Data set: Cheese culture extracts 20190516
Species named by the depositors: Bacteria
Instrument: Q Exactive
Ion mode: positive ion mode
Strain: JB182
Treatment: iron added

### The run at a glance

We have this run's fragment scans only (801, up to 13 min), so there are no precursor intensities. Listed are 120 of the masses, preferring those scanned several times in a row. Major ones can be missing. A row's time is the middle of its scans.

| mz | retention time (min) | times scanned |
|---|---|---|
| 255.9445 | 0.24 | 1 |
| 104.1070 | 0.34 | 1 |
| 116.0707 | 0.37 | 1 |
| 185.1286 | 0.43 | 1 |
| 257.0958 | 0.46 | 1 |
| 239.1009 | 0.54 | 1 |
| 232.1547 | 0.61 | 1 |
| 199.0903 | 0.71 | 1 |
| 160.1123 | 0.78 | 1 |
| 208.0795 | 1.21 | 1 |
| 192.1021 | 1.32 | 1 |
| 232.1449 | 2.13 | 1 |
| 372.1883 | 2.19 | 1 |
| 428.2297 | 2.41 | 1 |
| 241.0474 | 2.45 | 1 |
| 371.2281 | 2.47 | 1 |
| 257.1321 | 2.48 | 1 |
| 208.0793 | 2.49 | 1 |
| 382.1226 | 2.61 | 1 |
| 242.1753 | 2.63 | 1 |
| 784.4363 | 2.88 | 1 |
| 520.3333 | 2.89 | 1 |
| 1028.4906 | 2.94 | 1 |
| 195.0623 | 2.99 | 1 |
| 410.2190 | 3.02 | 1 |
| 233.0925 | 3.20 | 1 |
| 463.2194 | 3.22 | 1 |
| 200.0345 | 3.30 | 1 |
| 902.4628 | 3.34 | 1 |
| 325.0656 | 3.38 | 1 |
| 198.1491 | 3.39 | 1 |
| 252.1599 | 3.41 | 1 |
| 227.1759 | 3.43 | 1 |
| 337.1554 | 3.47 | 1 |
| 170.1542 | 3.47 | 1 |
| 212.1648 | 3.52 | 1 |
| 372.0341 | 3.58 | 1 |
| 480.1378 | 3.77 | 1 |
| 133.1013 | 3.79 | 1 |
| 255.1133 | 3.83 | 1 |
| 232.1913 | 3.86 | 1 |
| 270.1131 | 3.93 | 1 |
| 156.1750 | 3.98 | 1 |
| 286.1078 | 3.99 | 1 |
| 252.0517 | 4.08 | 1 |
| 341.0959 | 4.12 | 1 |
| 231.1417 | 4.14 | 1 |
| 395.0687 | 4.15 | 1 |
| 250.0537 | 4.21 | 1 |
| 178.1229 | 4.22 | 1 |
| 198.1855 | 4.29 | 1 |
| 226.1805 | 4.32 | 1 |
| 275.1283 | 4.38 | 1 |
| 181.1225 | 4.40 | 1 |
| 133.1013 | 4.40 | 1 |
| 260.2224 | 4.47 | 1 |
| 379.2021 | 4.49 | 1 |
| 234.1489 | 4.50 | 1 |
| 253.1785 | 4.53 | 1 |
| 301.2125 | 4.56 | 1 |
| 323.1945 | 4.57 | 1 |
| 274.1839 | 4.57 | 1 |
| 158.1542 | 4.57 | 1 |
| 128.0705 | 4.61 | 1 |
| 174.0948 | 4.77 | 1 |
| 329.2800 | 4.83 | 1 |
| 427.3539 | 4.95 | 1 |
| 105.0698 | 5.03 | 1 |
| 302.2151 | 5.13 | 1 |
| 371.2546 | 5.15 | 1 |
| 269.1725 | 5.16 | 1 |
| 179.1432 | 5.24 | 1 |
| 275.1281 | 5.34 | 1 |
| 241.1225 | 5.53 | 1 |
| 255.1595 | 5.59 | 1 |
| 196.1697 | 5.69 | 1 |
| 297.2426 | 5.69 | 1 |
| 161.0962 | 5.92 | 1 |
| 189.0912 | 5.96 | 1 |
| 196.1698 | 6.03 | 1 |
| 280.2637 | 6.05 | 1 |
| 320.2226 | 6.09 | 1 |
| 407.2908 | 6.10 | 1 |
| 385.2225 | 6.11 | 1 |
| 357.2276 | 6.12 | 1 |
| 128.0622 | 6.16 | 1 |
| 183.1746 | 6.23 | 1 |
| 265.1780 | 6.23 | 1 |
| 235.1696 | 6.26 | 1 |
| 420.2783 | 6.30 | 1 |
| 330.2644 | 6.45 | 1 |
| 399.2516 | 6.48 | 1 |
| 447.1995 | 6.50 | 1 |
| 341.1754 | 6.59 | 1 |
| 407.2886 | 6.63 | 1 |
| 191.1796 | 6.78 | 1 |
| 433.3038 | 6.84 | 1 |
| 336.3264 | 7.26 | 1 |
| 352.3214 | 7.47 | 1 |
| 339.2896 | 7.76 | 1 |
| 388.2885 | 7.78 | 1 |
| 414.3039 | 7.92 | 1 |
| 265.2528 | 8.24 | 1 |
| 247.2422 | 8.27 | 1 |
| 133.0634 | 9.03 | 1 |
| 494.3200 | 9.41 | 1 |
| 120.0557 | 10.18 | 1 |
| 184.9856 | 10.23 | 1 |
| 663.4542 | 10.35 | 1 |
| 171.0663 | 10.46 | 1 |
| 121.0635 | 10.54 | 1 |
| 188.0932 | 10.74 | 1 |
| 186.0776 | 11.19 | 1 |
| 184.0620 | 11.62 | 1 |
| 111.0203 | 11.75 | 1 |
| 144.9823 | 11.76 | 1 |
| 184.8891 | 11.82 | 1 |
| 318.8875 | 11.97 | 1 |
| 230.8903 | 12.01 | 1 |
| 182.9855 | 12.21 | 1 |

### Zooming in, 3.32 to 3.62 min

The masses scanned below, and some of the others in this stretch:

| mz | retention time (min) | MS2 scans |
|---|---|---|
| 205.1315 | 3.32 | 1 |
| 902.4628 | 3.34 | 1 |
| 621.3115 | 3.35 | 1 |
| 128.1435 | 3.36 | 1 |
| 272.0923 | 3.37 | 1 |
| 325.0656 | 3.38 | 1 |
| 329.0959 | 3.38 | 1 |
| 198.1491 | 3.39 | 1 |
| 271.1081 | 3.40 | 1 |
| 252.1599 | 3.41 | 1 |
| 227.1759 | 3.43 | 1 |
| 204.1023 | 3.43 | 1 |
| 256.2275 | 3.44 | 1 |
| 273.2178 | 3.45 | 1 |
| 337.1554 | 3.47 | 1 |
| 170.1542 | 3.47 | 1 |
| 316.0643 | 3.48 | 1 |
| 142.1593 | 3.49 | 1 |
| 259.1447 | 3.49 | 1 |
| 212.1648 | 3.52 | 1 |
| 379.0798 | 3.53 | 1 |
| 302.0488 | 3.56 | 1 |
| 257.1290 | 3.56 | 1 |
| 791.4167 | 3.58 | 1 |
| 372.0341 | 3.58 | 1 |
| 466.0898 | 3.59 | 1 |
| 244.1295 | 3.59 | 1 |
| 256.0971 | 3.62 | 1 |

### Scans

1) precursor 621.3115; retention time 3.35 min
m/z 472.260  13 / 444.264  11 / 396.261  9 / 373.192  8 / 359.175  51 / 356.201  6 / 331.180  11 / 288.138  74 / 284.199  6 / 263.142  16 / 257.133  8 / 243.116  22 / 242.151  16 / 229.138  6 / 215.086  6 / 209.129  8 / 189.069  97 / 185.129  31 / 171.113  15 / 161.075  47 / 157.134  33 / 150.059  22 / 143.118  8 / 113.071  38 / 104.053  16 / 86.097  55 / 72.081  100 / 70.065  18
Small ions: 171.113 C8H15N2O2+, 157.134 C8H17N2O+, 143.118 C7H15N2O+, 113.071 C5H9N2O+, 86.097 C5H12N+, 72.081 C4H10N+, 70.065 C4H8N+. Possible markers: 86.097 (leucine or isoleucine immonium), 70.065 (proline immonium). Candidate ion formulas, none certain: C34H45N4O5S+, score 0.10.

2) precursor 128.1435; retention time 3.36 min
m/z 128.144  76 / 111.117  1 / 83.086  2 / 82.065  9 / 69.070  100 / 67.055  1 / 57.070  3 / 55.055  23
The ion is C8H18N+. Confidence 1.00.
Assigned peaks: m/z 128.144 C8H18N+ (precursor) | m/z 69.070 C5H9+ (C3H9N lost) | m/z 55.055 C4H7+ (C4H11N lost)

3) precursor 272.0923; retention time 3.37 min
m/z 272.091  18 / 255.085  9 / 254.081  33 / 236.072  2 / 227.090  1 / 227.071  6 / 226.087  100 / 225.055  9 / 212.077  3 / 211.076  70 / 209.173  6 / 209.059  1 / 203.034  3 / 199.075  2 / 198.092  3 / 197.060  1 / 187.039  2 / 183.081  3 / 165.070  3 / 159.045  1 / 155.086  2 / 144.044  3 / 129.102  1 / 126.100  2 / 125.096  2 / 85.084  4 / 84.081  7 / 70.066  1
The ion is C15H14NO4+. Confidence 0.99.
Assigned peaks: m/z 272.091 C15H14NO4+ (precursor) | m/z 254.081 C15H12NO3+ (H2O lost) | m/z 227.071 C14H11O3+ (CH3NO lost) | m/z 226.087 C14H12NO2+ (CH2O2 lost) | m/z 225.055 C14H9O3+ (CH5NO lost) | m/z 211.076 C14H11O2+ (CH3NO2 lost)

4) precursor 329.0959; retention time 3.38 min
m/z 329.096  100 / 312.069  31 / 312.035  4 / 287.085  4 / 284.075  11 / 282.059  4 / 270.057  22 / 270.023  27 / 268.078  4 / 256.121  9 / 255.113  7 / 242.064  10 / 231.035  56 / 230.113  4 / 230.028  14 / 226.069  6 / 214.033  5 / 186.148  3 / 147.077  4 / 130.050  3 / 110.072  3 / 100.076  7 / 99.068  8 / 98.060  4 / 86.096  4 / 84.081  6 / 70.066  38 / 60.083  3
Best ion formula, uncertain: C17H17N2O3S+. Confidence 0.54.
Chance of each structure for C17H16N2O3S [M+H]+: COc1ccc(N2C(=O)C(CC(N)=O)Sc3ccccc32)cc1: 21% | none of these: 79%
Assigned peaks: m/z 329.096 C17H17N2O3S+ (precursor) | m/z 312.069 C17H14NO3S+ (NH3 lost) | m/z 287.085 C15H15N2O2S+ (C2H2O lost) | m/z 284.075 C16H14NO2S+ (CH3NO lost) | m/z 282.059 C16H12NO2S+ (CH5NO lost) | m/z 270.023 C14H8NO3S+ (C3H9N lost) | m/z 256.121 C15H16N2O2+• | m/z 255.113 C15H15N2O2+ (C2H2OS lost) | m/z 242.064 C14H12NOS+ (C3H5NO2 lost) | m/z 231.035 C12H9NO2S+• | m/z 230.028 C12H8NO2S+ (C5H9NO lost) | m/z 226.069 C14H12NS+ (C3H5NO3 lost) | m/z 214.033 C12H8NOS+ (C5H9NO2 lost) | m/z 147.077 C5H11N2O3+ (C12H6S lost) | m/z 130.050 C5H8NO3+ (C12H9NS lost) | m/z 100.076 C5H10NO+ | m/z 98.060 C5H8NO+ | m/z 84.081 C5H10N+ | m/z 70.066 C4H8N+

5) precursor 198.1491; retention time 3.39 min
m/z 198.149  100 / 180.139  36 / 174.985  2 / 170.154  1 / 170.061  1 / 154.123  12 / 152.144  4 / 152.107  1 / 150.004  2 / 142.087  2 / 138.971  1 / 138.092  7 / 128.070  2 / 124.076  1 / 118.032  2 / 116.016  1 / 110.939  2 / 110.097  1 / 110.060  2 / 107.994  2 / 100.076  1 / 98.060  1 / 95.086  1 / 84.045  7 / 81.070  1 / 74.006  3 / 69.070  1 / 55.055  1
The ion is C11H20NO2+. Confidence 1.00.
Assigned peaks: m/z 198.149 C11H20NO2+ (precursor) | m/z 180.139 C11H18NO+ (H2O lost) | m/z 154.123 C9H16NO+ (C2H4O lost) | m/z 152.144 C10H18N+ (CH2O2 lost) | m/z 142.087 C7H12NO2+ (C4H8 lost) | m/z 138.092 C8H12NO+ (C3H8O lost) | m/z 128.070 C6H10NO2+ (C5H10 lost) | m/z 110.060 C6H8NO+ (C5H12O lost) | m/z 84.045 C4H6NO+ (C7H14O lost)

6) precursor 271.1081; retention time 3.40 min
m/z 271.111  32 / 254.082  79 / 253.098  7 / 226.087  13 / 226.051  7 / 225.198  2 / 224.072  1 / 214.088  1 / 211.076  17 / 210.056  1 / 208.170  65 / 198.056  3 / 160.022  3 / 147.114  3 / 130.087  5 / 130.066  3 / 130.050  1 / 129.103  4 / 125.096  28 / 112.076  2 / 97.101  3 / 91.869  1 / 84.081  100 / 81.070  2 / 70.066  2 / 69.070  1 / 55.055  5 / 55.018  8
The ion is C15H15N2O3+. Confidence 0.95.
Assigned peaks: m/z 271.111 C15H15N2O3+ (precursor) | m/z 254.082 C15H12NO3+ (NH3 lost) | m/z 253.098 C15H13N2O2+ (H2O lost) | m/z 226.087 C14H12NO2+ (CH3NO lost) | m/z 211.076 C14H11O2+ (CH4N2O lost) | m/z 84.081 C5H10N+ (C10H5NO3 lost) | m/z 55.055 C4H7+ | m/z 55.018 C3H3O+

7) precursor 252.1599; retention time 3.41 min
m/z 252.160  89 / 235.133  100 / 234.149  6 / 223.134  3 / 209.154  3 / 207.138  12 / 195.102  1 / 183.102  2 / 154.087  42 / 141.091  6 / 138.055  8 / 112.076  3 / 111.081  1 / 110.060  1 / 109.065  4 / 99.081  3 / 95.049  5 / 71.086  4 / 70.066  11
The ion is C14H22NO3+. Confidence 1.00. Class: Pyrans.
Assigned peaks: m/z 252.160 C14H22NO3+ (precursor) | m/z 235.133 C14H19O3+ (NH3 lost) | m/z 234.149 C14H20NO2+ (H2O lost) | m/z 207.138 C13H19O2+ (CH3NO lost) | m/z 154.087 C8H12NO2+ (C6H10O lost) | m/z 141.091 C8H13O2+ (C6H9NO lost) | m/z 138.055 C7H8NO2+ (C7H14O lost) | m/z 95.049 C6H7O+ (C8H15NO2 lost) | m/z 70.066 C4H8N+ (C10H14O3 lost)

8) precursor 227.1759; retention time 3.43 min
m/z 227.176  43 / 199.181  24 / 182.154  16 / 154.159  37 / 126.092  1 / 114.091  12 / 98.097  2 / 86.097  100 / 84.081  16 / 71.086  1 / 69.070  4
The ion is C12H23N2O2+. Confidence 1.00. Class: Carboxylic acids and derivatives.
Assigned peaks: m/z 227.176 C12H23N2O2+ (precursor) | m/z 199.181 C11H23N2O+ (CO lost) | m/z 182.154 C11H20NO+ (CH3NO lost) | m/z 154.159 C10H20N+ (C2H3NO2 lost) | m/z 114.091 C6H12NO+ (C6H11NO lost) | m/z 86.097 C5H12N+ (C7H11NO2 lost) | m/z 84.081 C5H10N+ (C7H13NO2 lost)

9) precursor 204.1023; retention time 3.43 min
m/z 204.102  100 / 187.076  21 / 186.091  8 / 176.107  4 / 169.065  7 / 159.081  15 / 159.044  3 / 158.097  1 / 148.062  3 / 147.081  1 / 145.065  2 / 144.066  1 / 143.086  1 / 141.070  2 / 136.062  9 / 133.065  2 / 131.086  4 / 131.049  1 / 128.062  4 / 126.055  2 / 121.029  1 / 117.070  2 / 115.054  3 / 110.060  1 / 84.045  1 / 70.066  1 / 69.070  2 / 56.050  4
The ion is C12H14NO2+. Confidence 0.98.
Chance of each structure for C12H13NO2 [M+H]+: 4-(3-aminopropyl)chromen-2-one, NCCCc1cc(=O)oc2ccccc12: 21% | none of these: 79%
Assigned peaks: m/z 204.102 C12H14NO2+ (precursor) | m/z 187.076 C12H11O2+ (NH3 lost) | m/z 186.091 C12H12NO+ (H2O lost) | m/z 176.107 C11H14NO+ (CO lost) | m/z 169.065 C12H9O+ (H2O + NH3 lost) | m/z 159.081 C11H11O+ (CH3NO lost) | m/z 159.044 C10H7O2+ (C2H7N lost) | m/z 158.097 C11H12N+ (CH2O2 lost) | m/z 147.081 C10H11O+ (C2H3NO lost) | m/z 145.065 C10H9O+ (C2H5NO lost) | m/z 143.086 C11H11+ (CH3NO2 lost) | m/z 141.070 C11H9+ (CH5NO2 lost) | m/z 133.065 C9H9O+ (C3H5NO lost) | m/z 131.086 C10H11+ (C2H3NO2 lost) | m/z 131.049 C9H7O+ (C3H7NO lost) | m/z 128.062 C10H8+• | m/z 126.055 C6H8NO2+ (C6H6 lost) | m/z 121.029 C7H5O2+ (C5H9N lost) | m/z 117.070 C9H9+ (C3H5NO2 lost) | m/z 115.054 C9H7+ (C3H7NO2 lost) | m/z 110.060 C6H8NO+ (C6H6O lost) | m/z 84.045 C4H6NO+ (C8H8O lost) | m/z 70.066 C4H8N+ (C8H6O2 lost) | m/z 69.070 C5H9+ (C7H5NO2 lost) | m/z 56.050 C3H6N+ (C9H8O2 lost)

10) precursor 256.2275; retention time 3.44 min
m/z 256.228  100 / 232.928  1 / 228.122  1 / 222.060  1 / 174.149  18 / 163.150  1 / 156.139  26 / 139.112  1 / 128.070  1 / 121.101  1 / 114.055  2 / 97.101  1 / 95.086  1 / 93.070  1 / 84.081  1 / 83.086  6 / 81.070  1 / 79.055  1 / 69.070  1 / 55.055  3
The ion is C15H30NO2+. Confidence 1.00. Class: Fatty Acyls.
Assigned peaks: m/z 256.228 C15H30NO2+ (precursor) | m/z 174.149 C9H20NO2+ (C6H10 lost) | m/z 156.139 C9H18NO+ (C6H12O lost) | m/z 139.112 C9H15O+ (C6H15NO lost) | m/z 121.101 C9H13+ | m/z 114.055 C5H8NO2+ (C10H22 lost) | m/z 83.086 C6H11+ (C9H19NO2 lost) | m/z 55.055 C4H7+

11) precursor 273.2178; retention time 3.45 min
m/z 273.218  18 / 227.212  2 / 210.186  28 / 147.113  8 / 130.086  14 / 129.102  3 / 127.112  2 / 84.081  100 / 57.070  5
Likely formula C14H28N2O3 ([M+H]+, ion C14H29N2O3+). Confidence 1.00. Class: Carboxylic acids and derivatives.
Assigned peaks: m/z 273.218 C14H29N2O3+ (precursor) | m/z 210.186 C13H24NO+ (CH5NO2 lost) | m/z 147.113 C6H15N2O2+ (C8H14O lost) | m/z 130.086 C6H12NO2+ (C8H17NO lost) | m/z 84.081 C5H10N+ (C9H19NO3 lost) | m/z 57.070 C4H9+

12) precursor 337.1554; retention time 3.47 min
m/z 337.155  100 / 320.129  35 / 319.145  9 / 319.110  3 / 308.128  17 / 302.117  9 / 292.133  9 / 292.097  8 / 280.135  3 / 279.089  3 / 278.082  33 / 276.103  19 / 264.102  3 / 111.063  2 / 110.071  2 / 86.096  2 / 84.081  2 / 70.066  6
Likely formula C20H20N2O3 ([M+H]+, ion C20H21N2O3+). Confidence 0.94.
Assigned peaks: m/z 337.155 C20H21N2O3+ (precursor) | m/z 320.129 C20H18NO3+ (NH3 lost) | m/z 319.145 C20H19N2O2+ (H2O lost) | m/z 308.128 C19H18NO3+ (CH3N lost) | m/z 302.117 C20H16NO2+ (H2O + NH3 lost) | m/z 292.133 C19H18NO2+ (CH3NO lost) | m/z 292.097 C18H14NO3+ (C2H7N lost) | m/z 278.082 C17H12NO3+ (C3H9N lost) | m/z 264.102 C17H14NO2+ (C3H7NO lost) | m/z 86.096 C5H12N+ | m/z 84.081 C5H10N+ | m/z 70.066 C4H8N+

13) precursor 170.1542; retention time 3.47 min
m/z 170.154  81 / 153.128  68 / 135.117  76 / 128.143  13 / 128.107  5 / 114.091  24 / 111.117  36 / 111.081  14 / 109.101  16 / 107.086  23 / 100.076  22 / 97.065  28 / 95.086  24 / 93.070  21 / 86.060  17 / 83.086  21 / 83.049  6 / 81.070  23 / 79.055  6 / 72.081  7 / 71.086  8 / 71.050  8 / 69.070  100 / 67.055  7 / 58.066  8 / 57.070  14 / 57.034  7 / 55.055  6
The ion is C10H20NO+. Confidence 1.00.
Assigned peaks: m/z 170.154 C10H20NO+ (precursor) | m/z 153.128 C10H17O+ (NH3 lost) | m/z 135.117 C10H15+ (H2O + NH3 lost) | m/z 128.143 C8H18N+ (C2H2O lost) | m/z 128.107 C7H14NO+ (C3H6 lost) | m/z 114.091 C6H12NO+ (C4H8 lost) | m/z 111.117 C8H15+ (C2H5NO lost) | m/z 111.081 C7H11O+ (C3H9N lost) | m/z 109.101 C8H13+ (C2H7NO lost) | m/z 107.086 C8H11+ | m/z 100.076 C5H10NO+ (C5H10 lost) | m/z 97.065 C6H9O+ (C4H11N lost) | m/z 95.086 C7H11+ (C3H9NO lost) | m/z 93.070 C7H9+ | m/z 86.060 C4H8NO+ (C6H12 lost) | m/z 83.086 C6H11+ (C4H9NO lost) | m/z 83.049 C5H7O+ (C5H13N lost) | m/z 81.070 C6H9+ (C4H11NO lost) | m/z 79.055 C6H7+ | m/z 72.081 C4H10N+ (C6H10O lost) | m/z 71.086 C5H11+ (C5H9NO lost) | m/z 71.050 C4H7O+ (C6H13N lost) | m/z 69.070 C5H9+ (C5H11NO lost) | m/z 67.055 C5H7+ (C5H13NO lost) | m/z 58.066 C3H8N+ (C7H12O lost) | m/z 57.070 C4H9+ (C6H11NO lost) | m/z 57.034 C3H5O+ (C7H15N lost) | m/z 55.055 C4H7+ (C6H13NO lost)

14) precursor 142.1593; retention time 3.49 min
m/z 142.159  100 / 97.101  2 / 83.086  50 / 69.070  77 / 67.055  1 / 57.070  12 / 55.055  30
The ion is C9H20N+. Confidence 1.00.
Assigned peaks: m/z 142.159 C9H20N+ (precursor) | m/z 83.086 C6H11+ (C3H9N lost) | m/z 69.070 C5H9+ (C4H11N lost) | m/z 57.070 C4H9+ (C5H11N lost) | m/z 55.055 C4H7+ (C5H13N lost)

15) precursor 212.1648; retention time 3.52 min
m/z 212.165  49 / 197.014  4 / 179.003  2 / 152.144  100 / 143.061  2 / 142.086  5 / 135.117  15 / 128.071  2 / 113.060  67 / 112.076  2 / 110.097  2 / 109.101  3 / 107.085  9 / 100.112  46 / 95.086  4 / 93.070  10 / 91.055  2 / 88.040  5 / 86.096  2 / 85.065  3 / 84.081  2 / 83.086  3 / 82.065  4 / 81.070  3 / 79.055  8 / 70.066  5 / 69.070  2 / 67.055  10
The ion is C12H22NO2+. Confidence 0.99.
Assigned peaks: m/z 212.165 C12H22NO2+ (precursor) | m/z 152.144 C10H18N+ (C2H4O2 lost) | m/z 142.086 C7H12NO2+ (C5H10 lost) | m/z 135.117 C10H15+ (C2H7NO2 lost) | m/z 113.060 C6H9O2+ (C6H13N lost) | m/z 107.085 C8H11+ (C4H11NO2 lost) | m/z 100.112 C6H14N+ (C6H8O2 lost) | m/z 93.070 C7H9+ (C5H13NO2 lost) | m/z 88.040 C3H6NO2+ (C9H16 lost) | m/z 82.065 C5H8N+ (C7H14O2 lost) | m/z 79.055 C6H7+ (C6H15NO2 lost) | m/z 70.066 C4H8N+ (C8H14O2 lost) | m/z 67.055 C5H7+ (C7H15NO2 lost)

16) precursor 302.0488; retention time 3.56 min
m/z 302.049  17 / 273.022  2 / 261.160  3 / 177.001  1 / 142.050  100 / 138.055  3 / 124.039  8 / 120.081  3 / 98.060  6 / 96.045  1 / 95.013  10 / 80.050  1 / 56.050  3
Candidate ion formulas, none certain: C15H12NO4S+, score 0.88. Top candidate: [M+H]+ of C15H11NO4S. Under C15H12NO4S+: assigned ions: 124.039 C6H6NO2+, 95.013 C5H3O2+.

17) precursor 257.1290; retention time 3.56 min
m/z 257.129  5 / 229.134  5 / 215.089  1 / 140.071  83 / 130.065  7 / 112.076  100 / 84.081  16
The ion is C15H17N2O2+. Confidence 1.00.
Assigned peaks: m/z 257.129 C15H17N2O2+ (precursor) | m/z 229.134 C14H17N2O+ (CO lost) | m/z 140.071 C7H10NO2+ (C8H7N lost) | m/z 130.065 C9H8N+ (C6H9NO2 lost) | m/z 112.076 C6H10NO+ (C9H7NO lost) | m/z 84.081 C5H10N+ (C10H7NO2 lost)

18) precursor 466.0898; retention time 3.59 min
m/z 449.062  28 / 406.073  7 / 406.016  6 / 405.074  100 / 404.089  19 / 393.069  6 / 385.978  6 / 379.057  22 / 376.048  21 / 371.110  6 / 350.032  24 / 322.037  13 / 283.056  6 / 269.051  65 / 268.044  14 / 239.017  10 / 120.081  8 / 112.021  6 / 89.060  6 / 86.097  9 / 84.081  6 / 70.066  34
Formula only (level 4): C17H21N3O9S, [M+Na]+.
Assigned peaks: m/z 449.062 C17H18N2NaO9S+ (NH3 lost) | m/z 405.074 C16H18N2NaO7S+ (CH3NO2 lost) | m/z 404.089 C16H19N3NaO6S+ (CH2O3 lost) | m/z 379.057 C14H16N2NaO7S+ (C3H5NO2 lost) | m/z 376.048 C17H14NO7S+ | m/z 371.110 C15H19N2O9+ (C2H2NNaS lost) | m/z 350.032 C13H13NNaO7S+ (C4H8N2O2 lost) | m/z 322.037 C12H13NNaO6S+ (C5H8N2O3 lost) | m/z 283.056 C11H11N2O7+ (C6H10NNaO2S lost) | m/z 120.081 C8H10N+ | m/z 112.021 C5H6NS+ | m/z 89.060 C4H9O2+ | m/z 86.097 C5H12N+ | m/z 84.081 C5H10N+ | m/z 70.066 C4H8N+

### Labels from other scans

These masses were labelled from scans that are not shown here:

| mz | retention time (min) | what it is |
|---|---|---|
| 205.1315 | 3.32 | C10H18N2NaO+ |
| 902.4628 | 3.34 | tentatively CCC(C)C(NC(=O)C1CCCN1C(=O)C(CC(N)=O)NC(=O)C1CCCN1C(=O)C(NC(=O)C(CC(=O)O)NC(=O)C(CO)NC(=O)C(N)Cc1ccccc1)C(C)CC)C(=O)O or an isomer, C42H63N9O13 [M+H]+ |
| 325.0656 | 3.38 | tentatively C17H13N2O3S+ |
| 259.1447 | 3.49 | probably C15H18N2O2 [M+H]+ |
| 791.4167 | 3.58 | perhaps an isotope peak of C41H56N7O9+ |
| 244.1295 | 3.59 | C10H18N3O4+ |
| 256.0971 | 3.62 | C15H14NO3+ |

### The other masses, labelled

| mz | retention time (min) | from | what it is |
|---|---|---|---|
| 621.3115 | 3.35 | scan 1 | unknown |
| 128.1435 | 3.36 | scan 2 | C8H18N+ |
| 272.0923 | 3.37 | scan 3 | C15H14NO4+ |
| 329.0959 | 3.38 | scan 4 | tentatively C17H17N2O3S+ |
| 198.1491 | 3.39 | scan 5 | C11H20NO2+ |
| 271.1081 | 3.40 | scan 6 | C15H15N2O3+ |
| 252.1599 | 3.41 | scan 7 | C14H22NO3+ |
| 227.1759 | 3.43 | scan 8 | C12H23N2O2+ |
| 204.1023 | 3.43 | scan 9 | C12H14NO2+ |
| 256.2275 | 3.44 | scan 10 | C15H30NO2+ |
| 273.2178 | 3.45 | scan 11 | probably C14H28N2O3 [M+H]+ |
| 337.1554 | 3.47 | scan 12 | probably C20H20N2O3 [M+H]+ |
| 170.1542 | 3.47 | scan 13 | C10H20NO+ |
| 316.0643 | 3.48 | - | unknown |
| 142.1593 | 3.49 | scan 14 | C9H20N+ |
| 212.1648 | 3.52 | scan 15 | C12H22NO2+ |
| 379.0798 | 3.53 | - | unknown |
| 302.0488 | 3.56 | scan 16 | unknown |
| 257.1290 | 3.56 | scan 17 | C15H17N2O2+ |
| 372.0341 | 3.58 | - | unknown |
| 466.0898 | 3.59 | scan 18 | probably C17H21N3O9S [M+Na]+ |